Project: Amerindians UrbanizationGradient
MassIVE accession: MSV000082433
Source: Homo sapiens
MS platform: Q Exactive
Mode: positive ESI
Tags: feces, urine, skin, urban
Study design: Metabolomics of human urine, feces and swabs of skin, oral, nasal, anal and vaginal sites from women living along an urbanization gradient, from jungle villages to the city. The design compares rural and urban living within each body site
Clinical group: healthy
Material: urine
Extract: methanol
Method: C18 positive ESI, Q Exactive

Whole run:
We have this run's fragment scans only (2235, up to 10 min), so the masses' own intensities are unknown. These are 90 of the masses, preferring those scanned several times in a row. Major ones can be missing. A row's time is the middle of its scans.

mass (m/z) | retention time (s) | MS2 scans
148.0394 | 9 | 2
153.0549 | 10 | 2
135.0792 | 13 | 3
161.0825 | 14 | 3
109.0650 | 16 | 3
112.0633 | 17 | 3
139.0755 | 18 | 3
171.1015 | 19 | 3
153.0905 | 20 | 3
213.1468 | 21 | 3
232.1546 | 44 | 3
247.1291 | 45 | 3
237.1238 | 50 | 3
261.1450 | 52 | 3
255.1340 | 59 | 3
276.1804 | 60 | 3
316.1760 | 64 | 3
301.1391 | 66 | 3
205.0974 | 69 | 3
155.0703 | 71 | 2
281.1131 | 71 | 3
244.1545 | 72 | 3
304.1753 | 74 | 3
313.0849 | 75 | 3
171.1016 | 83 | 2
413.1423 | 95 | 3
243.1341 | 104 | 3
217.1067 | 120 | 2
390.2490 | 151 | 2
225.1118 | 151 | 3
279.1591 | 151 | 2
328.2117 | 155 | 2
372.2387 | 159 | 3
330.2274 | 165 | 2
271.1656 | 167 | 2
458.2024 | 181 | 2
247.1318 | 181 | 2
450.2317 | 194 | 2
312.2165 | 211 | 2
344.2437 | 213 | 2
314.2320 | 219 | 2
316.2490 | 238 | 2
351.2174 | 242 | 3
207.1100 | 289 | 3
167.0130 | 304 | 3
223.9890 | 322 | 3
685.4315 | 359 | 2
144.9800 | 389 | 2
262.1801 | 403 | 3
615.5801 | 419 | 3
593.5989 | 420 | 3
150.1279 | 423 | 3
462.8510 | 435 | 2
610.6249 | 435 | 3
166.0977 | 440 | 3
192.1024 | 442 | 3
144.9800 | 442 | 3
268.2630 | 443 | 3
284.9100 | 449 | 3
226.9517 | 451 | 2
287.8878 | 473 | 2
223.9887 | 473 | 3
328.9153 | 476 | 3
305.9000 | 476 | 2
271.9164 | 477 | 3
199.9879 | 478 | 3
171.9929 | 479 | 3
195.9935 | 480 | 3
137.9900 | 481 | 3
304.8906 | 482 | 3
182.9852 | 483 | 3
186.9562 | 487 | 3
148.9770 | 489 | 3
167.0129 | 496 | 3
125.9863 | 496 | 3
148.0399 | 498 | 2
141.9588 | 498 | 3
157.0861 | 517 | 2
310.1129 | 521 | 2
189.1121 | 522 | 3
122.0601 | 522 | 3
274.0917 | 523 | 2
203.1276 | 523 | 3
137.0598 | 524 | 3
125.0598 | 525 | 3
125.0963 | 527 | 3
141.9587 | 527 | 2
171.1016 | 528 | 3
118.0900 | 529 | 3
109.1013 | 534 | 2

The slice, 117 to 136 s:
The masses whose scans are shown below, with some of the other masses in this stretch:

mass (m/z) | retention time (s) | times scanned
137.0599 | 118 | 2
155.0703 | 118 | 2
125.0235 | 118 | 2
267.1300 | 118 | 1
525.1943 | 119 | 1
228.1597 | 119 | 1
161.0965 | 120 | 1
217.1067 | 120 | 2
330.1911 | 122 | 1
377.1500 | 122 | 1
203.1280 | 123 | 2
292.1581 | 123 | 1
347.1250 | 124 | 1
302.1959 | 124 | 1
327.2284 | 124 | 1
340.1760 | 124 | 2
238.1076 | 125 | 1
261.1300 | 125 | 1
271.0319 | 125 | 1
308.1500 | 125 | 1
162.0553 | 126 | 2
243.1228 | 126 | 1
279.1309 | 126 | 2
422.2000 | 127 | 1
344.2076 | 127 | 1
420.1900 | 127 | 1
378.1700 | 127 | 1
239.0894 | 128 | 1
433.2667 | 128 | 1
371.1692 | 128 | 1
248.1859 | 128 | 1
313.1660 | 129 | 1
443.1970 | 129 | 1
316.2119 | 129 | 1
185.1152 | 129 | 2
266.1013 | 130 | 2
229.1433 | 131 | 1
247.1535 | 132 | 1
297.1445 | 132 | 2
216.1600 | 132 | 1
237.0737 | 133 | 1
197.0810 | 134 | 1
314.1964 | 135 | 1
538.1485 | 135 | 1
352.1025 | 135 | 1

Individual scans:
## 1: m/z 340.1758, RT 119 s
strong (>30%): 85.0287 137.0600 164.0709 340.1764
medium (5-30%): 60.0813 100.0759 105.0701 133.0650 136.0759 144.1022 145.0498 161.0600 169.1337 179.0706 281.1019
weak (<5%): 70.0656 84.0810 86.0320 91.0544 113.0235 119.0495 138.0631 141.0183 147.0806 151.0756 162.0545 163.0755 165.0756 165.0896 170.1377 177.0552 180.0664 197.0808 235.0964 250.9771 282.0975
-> Ion C17H26NO6+, likely [M+H]+ of C17H25NO6; structure open. Likely class: Fatty Acyls.
Candidates for C17H25NO6 [M+H]+, with the chance of each: COc1cc(CCC(=O)OC(CC(=O)[O-])C[N+](C)(C)C)ccc1O (in silico) 0.16; something else 0.84
Assigned peaks: 60.0813 C3H10N+; 85.0287 C4H5O2+; 100.0759 C5H10NO+; 105.0701 C8H9+; 133.0650 C9H9O+; 136.0759 C8H10NO+; 137.0600 C8H9O2+; 141.0183 C6H5O4+; 144.1022 C7H14NO2+; 145.0498 C6H9O4+; 151.0756 C9H11O2+; 161.0600 C10H9O2+; 164.0709 C9H10NO2+; 179.0706 C10H11O3+; 197.0808 C10H13O4+; 281.1019 C14H17O6+; 340.1764 C17H26NO6+ (precursor)

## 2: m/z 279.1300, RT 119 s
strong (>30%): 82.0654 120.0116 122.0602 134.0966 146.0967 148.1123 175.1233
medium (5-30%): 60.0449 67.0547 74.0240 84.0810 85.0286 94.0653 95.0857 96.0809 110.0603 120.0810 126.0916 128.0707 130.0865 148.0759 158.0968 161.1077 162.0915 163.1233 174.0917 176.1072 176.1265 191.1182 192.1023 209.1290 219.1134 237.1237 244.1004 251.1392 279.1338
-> Fragments with one fitting formula: 163.1233 C10H15N2+, 148.1123 C10H14N+, 134.0966 C9H12N+, 130.0865 C6H12NO2+, 128.0707 C6H10NO2+, 126.0916 C7H12NO+, 122.0602 C7H8NO+, 120.0810 C8H10N+, 110.0603 C6H8NO+, 96.0809 C6H10N+, 95.0857 C7H11+, 94.0653 C6H8N+, 85.0286 C4H5O2+, 84.0810 C5H10N+, 82.0654 C5H8N+, 74.0240 C2H4NO2+, 67.0547 C5H7+, 60.0449 C2H6NO+.

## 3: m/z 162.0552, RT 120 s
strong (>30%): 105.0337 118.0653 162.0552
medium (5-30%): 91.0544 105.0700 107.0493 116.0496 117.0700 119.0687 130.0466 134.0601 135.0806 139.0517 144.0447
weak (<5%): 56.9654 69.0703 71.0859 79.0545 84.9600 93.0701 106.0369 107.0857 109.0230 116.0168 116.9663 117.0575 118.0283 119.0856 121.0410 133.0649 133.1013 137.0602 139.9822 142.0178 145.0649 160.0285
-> Composition C9H8NO2+; not identified further.
Candidates, with the chance of each: 2-phenyloxazol-5(4H)-one, O=C1CN=C(c2ccccc2)O1 as [M+H]+ 0.13; Hippuric acid, O=C(O)CNC(=O)c1ccccc1 as [M+H-H2O]+ 0.05; something else 0.82
Assigned peaks: 91.0544 C7H7+; 105.0337 C7H5O+; 107.0493 C7H7O+; 116.0496 C8H6N+; 118.0653 C8H8N+; 134.0601 C8H8NO+; 144.0447 C9H6NO+; 162.0552 C9H8NO2+ (precursor)

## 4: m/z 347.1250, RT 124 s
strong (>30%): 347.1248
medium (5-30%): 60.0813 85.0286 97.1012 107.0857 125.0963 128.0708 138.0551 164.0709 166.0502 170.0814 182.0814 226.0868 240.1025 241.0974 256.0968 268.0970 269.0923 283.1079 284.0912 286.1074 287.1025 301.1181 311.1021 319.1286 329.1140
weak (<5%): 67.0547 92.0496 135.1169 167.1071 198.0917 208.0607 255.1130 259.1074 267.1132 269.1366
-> Tentative composition C17H19N2O6+. This scan alone may not settle the call.
Assigned peaks: 60.0813 C3H10N+; 67.0547 C5H7+; 85.0286 C4H5O2+; 92.0496 C6H6N+; 97.1012 C7H13+; 107.0857 C8H11+; 125.0963 C8H13O+; 128.0708 C6H10NO2+; 135.1169 C10H15+; 138.0551 C7H8NO2+; 164.0709 C9H10NO2+; 166.0502 C8H8NO3+; 167.1071 C10H15O2+; 170.0814 C8H12NO3+; 182.0814 C9H12NO3+; 198.0917 C13H12NO+; 208.0607 C10H10NO4+; 226.0868 C14H12NO2+; 240.1025 C15H14NO2+; 241.0974 C14H13N2O2+; 255.1130 C15H15N2O2+; 256.0968 C15H14NO3+; 259.1074 C14H15N2O3+; 267.1132 C16H15N2O2+; 268.0970 C16H14NO3+; 269.0923 C15H13N2O3+; 283.1079 C16H15N2O3+; 284.0912 C16H14NO4+; 286.1074 C16H16NO4+; 287.1025 C15H15N2O4+; 301.1181 C16H17N2O4+; 311.1021 C17H15N2O4+; 319.1286 C16H19N2O5+; 329.1140 C17H17N2O5+; 347.1248 C17H19N2O6+ (precursor)

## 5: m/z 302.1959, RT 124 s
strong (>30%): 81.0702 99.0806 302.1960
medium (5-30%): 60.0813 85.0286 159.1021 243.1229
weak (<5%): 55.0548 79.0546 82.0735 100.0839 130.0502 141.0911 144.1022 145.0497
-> Ion C15H28NO5+, likely [M+H]+ of C15H27NO5; structure open.
Candidates for C15H27NO5 [M+H]+, with the chance of each: CC1CCCC(CC(=O)OC(CC(=O)[O-])C[N+](C)(C)C)O1 (in silico) 0.12; CCC1CCC(CC(=O)OC(CC(=O)[O-])C[N+](C)(C)C)O1 (in silico) 0.03; something else 0.85
Assigned peaks: 60.0813 C3H10N+; 81.0702 C6H9+; 85.0286 C4H5O2+; 99.0806 C6H11O+; 159.1021 C8H15O3+; 243.1229 C12H19O5+; 302.1960 C15H28NO5+ (precursor)

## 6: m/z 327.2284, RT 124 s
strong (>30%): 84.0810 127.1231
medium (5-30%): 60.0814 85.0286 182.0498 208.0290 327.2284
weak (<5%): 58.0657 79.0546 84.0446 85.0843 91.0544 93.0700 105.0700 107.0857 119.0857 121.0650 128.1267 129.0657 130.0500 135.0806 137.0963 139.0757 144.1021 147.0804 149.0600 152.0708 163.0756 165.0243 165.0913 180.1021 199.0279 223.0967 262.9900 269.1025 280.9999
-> Fragments with one fitting formula: 127.1231 C7H15N2+, 85.0286 C4H5O2+, 84.0810 C5H10N+, 60.0814 C3H10N+. Ranked ion formulas (unconfirmed): C17H31N2O4+, score 0.30.

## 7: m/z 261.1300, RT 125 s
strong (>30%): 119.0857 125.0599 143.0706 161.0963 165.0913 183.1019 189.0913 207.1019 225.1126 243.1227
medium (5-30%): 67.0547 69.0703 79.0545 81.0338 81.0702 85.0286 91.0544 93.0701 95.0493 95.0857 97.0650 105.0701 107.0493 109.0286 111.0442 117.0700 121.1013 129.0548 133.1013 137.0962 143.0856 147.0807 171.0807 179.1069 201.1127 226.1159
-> Tentative composition C10H22NaO6+. This ion alone may not settle the call.
Assigned peaks: 67.0547 C5H7+; 69.0703 C5H9+; 79.0545 C6H7+; 81.0338 C5H5O+; 81.0702 C6H9+; 85.0286 C4H5O2+; 91.0544 C7H7+; 93.0701 C7H9+; 95.0493 C6H7O+; 95.0857 C7H11+; 97.0650 C6H9O+; 105.0701 C8H9+; 107.0493 C7H7O+; 109.0286 C6H5O2+; 111.0442 C6H7O2+; 117.0700 C9H9+; 119.0857 C9H11+; 121.1013 C9H13+; 125.0599 C7H9O2+; 129.0548 C6H9O3+; 133.1013 C10H13+; 137.0962 C9H13O+; 143.0706 C7H11O3+; 165.0913 C10H13O2+; 183.1019 C10H15O3+; 201.1127 C10H17O4+

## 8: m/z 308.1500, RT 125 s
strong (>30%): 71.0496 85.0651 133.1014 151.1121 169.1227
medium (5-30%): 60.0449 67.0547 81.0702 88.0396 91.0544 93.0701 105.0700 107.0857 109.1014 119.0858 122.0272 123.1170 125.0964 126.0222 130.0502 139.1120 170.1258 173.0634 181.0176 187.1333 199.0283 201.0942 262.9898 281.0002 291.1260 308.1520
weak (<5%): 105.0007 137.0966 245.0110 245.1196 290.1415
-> Tentative composition C16H22NO5+. This scan alone may not settle the call.
Assigned peaks: 60.0449 C2H6NO+; 67.0547 C5H7+; 71.0496 C4H7O+; 81.0702 C6H9+; 85.0651 C5H9O+; 88.0396 C3H6NO2+; 91.0544 C7H7+; 93.0701 C7H9+; 105.0700 C8H9+; 107.0857 C8H11+; 109.1014 C8H13+; 119.0858 C9H11+; 123.1170 C9H15+; 125.0964 C8H13O+; 130.0502 C5H8NO3+; 133.1014 C10H13+; 139.1120 C9H15O+; 151.1121 C10H15O+; 169.1227 C10H17O2+; 187.1333 C10H19O3+; 308.1520 C16H22NO5+ (precursor)

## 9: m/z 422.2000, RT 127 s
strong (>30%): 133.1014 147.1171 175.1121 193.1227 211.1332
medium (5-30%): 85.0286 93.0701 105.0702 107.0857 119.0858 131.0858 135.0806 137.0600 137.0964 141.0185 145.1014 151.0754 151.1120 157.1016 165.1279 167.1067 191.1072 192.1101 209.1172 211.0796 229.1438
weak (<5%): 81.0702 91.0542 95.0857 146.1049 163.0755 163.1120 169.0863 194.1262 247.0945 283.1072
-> Tentative composition C18H32NO10+.
Assigned peaks: 81.0702 C6H9+; 85.0286 C4H5O2+; 91.0542 C7H7+; 93.0701 C7H9+; 95.0857 C7H11+; 105.0702 C8H9+; 107.0857 C8H11+; 119.0858 C9H11+; 131.0858 C10H11+; 133.1014 C10H13+; 135.0806 C9H11O+; 137.0600 C8H9O2+; 137.0964 C9H13O+; 141.0185 C6H5O4+; 145.1014 C11H13+; 147.1171 C11H15+; 151.0754 C9H11O2+; 151.1120 C10H15O+; 157.1016 C12H13+; 163.0755 C10H11O2+; 165.1279 C11H17O+; 167.1067 C10H15O2+; 169.0863 C9H13O3+; 175.1121 C12H15O+; 191.1072 C12H15O2+; 193.1227 C12H17O2+; 209.1172 C12H17O3+; 211.1332 C12H19O3+; 229.1438 C12H21O4+

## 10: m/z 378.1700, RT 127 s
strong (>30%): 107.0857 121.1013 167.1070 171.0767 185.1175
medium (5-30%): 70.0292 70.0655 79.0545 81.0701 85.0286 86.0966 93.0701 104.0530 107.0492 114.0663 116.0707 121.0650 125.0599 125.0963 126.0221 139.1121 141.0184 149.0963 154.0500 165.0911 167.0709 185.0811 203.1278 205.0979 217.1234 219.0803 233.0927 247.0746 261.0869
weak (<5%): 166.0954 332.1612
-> Tentative composition C15H28N3O6S+.
Assigned peaks: 70.0292 C3H4NO+; 70.0655 C4H8N+; 79.0545 C6H7+; 81.0701 C6H9+; 85.0286 C4H5O2+; 86.0966 C5H12N+; 93.0701 C7H9+; 104.0530 C4H10NS+; 107.0492 C7H7O+; 107.0857 C8H11+; 114.0663 C4H8N3O+; 116.0707 C5H10NO2+; 121.0650 C8H9O+; 121.1013 C9H13+; 125.0599 C7H9O2+; 125.0963 C8H13O+; 126.0221 C2H8NO3S+; 139.1121 C9H15O+; 141.0184 C6H5O4+; 149.0963 C10H13O+; 154.0500 C7H8NO3+; 165.0911 C10H13O2+; 167.0709 C9H11O3+; 167.1070 C10H15O2+; 171.0767 C7H11N2O3+; 185.0811 C9H13O4+; 185.1175 C10H17O3+; 203.1278 C10H19O4+; 205.0979 C11H13N2O2+; 217.1234 C14H17O2+; 219.0803 C8H15N2O3S+; 233.0927 C12H13N2O3+; 247.0746 C9H15N2O4S+

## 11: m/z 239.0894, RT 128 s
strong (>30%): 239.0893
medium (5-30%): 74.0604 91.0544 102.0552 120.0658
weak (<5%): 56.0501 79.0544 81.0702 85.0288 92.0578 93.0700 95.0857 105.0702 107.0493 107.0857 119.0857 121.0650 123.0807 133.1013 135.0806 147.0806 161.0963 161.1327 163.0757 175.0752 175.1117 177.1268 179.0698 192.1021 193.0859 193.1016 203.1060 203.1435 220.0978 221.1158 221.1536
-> Composition C10H16NaO5+; not identified further. This ion alone may not settle the call.

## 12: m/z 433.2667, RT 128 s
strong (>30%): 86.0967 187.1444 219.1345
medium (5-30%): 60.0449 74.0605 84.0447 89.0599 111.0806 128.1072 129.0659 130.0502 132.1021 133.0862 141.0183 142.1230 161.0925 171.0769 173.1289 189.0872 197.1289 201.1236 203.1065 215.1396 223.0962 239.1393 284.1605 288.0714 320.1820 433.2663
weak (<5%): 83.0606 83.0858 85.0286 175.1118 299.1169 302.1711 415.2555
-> Ion C19H37N4O7+, likely [M+H]+ of C19H36N4O7; structure open.
Assigned peaks: 60.0449 C2H6NO+; 74.0605 C3H8NO+; 84.0447 C4H6NO+; 85.0286 C4H5O2+; 86.0967 C5H12N+; 89.0599 C4H9O2+; 111.0806 C7H11O+; 128.1072 C7H14NO+; 129.0659 C5H9N2O2+; 130.0502 C5H8NO3+; 132.1021 C6H14NO2+; 133.0862 C6H13O3+; 141.0183 C6H5O4+; 142.1230 C8H16NO+; 161.0925 C6H13N2O3+; 171.0769 C7H11N2O3+; 173.1289 C8H17N2O2+; 187.1444 C9H19N2O2+; 189.0872 C7H13N2O4+; 197.1289 C10H17N2O2+; 201.1236 C9H17N2O3+; 203.1065 C13H15O2+; 215.1396 C10H19N2O3+; 219.1345 C9H19N2O4+; 223.0962 C12H15O4+; 239.1393 C12H19N2O3+; 284.1605 C13H22N3O4+; 320.1820 C13H26N3O6+; 415.2555 C19H35N4O6+; 433.2663 C19H37N4O7+ (precursor)

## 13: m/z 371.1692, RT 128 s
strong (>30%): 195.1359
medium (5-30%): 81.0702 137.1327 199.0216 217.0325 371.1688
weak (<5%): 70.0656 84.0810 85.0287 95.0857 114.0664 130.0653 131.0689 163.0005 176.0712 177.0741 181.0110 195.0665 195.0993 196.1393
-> Tentative composition C16H28NaO8+.
Assigned peaks: 81.0702 C6H9+; 137.1327 C10H17+; 195.0993 C9H16NaO3+; 195.1359 C10H20NaO2+; 199.0216 C6H8NaO6+; 217.0325 C6H10NaO7+; 371.1688 C16H28NaO8+ (precursor)

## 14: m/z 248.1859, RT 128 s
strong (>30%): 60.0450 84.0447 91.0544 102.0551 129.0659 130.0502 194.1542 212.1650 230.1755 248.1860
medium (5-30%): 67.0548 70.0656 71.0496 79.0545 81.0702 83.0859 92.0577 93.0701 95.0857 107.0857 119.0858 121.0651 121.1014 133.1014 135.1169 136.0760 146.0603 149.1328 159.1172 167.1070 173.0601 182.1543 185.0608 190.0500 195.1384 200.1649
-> A weak lead: SPB 12:1;O4, C12H25NO4, [M+H]+.
Assigned peaks: 60.0450 C2H6NO+; 67.0548 C5H7+; 70.0656 C4H8N+; 71.0496 C4H7O+; 79.0545 C6H7+; 81.0702 C6H9+; 83.0859 C6H11+; 84.0447 C4H6NO+; 91.0544 C7H7+; 93.0701 C7H9+; 95.0857 C7H11+; 102.0551 C4H8NO2+; 107.0857 C8H11+; 119.0858 C9H11+; 121.0651 C8H9O+; 121.1014 C9H13+; 130.0502 C5H8NO3+; 133.1014 C10H13+; 135.1169 C10H15+; 136.0760 C8H10NO+; 149.1328 C11H17+; 159.1172 C12H15+; 167.1070 C10H15O2+; 182.1543 C11H20NO+; 194.1542 C12H20NO+; 195.1384 C12H19O2+; 200.1649 C11H22NO2+; 212.1650 C12H22NO2+; 230.1755 C12H24NO3+; 248.1860 C12H26NO4+ (precursor)

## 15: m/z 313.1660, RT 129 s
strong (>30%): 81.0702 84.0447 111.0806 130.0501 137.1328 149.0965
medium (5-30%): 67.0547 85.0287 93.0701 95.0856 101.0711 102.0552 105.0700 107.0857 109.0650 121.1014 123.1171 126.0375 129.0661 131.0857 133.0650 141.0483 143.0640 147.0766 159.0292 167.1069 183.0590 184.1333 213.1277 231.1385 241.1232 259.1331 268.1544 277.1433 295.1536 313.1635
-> Mass differences fit C6H10O4 to 167.1069, C6H8O6 to 137.1328. Fragments with one fitting formula: 149.0965 C10H13O+, 137.1328 C10H17+, 131.0857 C10H11+, 129.0661 C5H9N2O2+, 123.1171 C9H15+, 121.1014 C9H13+, 111.0806 C7H11O+, 109.0650 C7H9O+, 107.0857 C8H11+, 105.0700 C8H9+, 102.0552 C4H8NO2+, 101.0711 C4H9N2O+, 95.0856 C7H11+, 93.0701 C7H9+, 85.0287 C4H5O2+, 84.0447 C4H6NO+, 81.0702 C6H9+, 67.0547 C5H7+.

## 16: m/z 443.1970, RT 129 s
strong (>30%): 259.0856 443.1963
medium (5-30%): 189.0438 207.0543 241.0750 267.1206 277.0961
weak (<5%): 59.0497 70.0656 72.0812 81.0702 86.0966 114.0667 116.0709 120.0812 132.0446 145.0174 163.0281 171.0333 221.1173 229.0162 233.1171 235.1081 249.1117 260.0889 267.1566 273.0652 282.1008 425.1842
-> Ranked ion formulas (unconfirmed): C19H31N4O6S+, score 0.11.

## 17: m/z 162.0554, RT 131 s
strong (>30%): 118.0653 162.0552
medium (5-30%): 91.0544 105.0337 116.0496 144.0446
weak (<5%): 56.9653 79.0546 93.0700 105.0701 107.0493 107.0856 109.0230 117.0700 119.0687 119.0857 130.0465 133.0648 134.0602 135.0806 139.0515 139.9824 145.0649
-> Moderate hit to Indole-3-carboxylic acid, O=C(O)c1c[nH]c2ccccc12; C9H7NO2 as [M+H]+. The formula is firmer than the structure.
Assigned peaks: 91.0544 C7H7+; 116.0496 C8H6N+; 118.0653 C8H8N+; 134.0602 C8H8NO+; 144.0446 C9H6NO+; 162.0552 C9H8NO2+ (precursor)

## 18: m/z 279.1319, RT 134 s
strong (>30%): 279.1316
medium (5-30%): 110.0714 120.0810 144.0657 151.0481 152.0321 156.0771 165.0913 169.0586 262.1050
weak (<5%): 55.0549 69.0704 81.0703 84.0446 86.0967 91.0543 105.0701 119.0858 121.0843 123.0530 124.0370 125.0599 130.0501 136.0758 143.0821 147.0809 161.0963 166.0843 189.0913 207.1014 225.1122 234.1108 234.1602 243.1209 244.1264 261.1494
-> Ion C12H20N2NaO4+, likely [M+Na]+ of C12H20N2O4; structure open. Likely class: Carboxylic acids and derivatives.
Assigned peaks: 55.0549 C4H7+; 69.0704 C5H9+; 81.0703 C6H9+; 84.0446 C4H6NO+; 86.0967 C5H12N+; 91.0543 C7H7+; 105.0701 C8H9+; 119.0858 C9H11+; 120.0810 C8H10N+; 123.0530 C4H8N2NaO+; 124.0370 C4H7NNaO2+; 125.0599 C7H9O2+; 130.0501 C5H8NO3+; 136.0758 C8H10NO+; 143.0821 C6H11N2O2+; 144.0657 C6H10NO3+; 147.0809 C10H11O+; 151.0481 C5H8N2NaO2+; 152.0321 C5H7NNaO3+; 161.0963 C11H13O+; 165.0913 C10H13O2+; 166.0843 C7H13NNaO2+; 169.0586 C5H10N2NaO3+; 189.0913 C12H13O2+; 207.1014 C12H15O3+; 225.1122 C12H17O4+; 234.1108 C11H17NNaO3+; 262.1050 C12H17NNaO4+; 279.1316 C12H20N2NaO4+ (precursor)

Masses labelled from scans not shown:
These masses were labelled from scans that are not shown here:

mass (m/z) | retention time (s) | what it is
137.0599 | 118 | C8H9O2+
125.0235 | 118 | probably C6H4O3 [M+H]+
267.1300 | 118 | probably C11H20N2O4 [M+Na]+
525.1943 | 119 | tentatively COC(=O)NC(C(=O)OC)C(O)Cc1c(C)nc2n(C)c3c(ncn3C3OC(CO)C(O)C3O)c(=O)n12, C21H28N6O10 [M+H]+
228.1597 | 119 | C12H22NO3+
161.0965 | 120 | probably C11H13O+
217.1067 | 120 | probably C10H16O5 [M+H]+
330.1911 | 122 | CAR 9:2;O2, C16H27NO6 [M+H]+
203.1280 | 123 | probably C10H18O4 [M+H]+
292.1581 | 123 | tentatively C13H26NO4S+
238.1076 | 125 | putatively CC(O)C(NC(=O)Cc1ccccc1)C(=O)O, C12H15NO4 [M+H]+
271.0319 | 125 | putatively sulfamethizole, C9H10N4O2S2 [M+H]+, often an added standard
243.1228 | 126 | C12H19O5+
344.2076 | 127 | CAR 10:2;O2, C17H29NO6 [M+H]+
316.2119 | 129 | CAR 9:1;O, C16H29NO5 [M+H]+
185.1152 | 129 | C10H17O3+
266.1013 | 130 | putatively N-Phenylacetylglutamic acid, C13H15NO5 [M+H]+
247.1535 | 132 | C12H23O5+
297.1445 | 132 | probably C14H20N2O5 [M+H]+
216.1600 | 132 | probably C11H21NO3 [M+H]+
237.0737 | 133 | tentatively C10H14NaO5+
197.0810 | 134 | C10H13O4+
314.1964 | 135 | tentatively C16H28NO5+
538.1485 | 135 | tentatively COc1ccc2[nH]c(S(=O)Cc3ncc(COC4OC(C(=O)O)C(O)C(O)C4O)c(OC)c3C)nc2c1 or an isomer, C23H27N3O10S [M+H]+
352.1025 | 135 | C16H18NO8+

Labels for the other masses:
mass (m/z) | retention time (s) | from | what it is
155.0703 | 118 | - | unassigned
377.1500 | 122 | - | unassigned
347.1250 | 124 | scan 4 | tentatively C17H19N2O6+
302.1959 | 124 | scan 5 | probably C15H27NO5 [M+H]+
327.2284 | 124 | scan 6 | unassigned
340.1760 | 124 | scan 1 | probably C17H25NO6 [M+H]+
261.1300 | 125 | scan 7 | tentatively C10H22NaO6+
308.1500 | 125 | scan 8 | tentatively C16H22NO5+
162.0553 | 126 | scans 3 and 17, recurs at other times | tentatively Indole-3-carboxylic acid or an isomer, C9H7NO2 [M+H]+ (perhaps background, or a peak's tail)
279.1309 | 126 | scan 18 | probably C12H20N2O4 [M+Na]+
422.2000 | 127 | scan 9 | tentatively C18H32NO10+
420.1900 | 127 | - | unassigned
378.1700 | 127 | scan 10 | tentatively C15H28N3O6S+
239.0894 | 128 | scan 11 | probably C10H16NaO5+
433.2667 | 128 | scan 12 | probably C19H36N4O7 [M+H]+
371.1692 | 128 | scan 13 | tentatively C16H28NaO8+
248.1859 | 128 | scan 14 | tentatively SPB 12:1;O4, C12H25NO4 [M+H]+
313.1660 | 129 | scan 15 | unassigned
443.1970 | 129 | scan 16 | unassigned
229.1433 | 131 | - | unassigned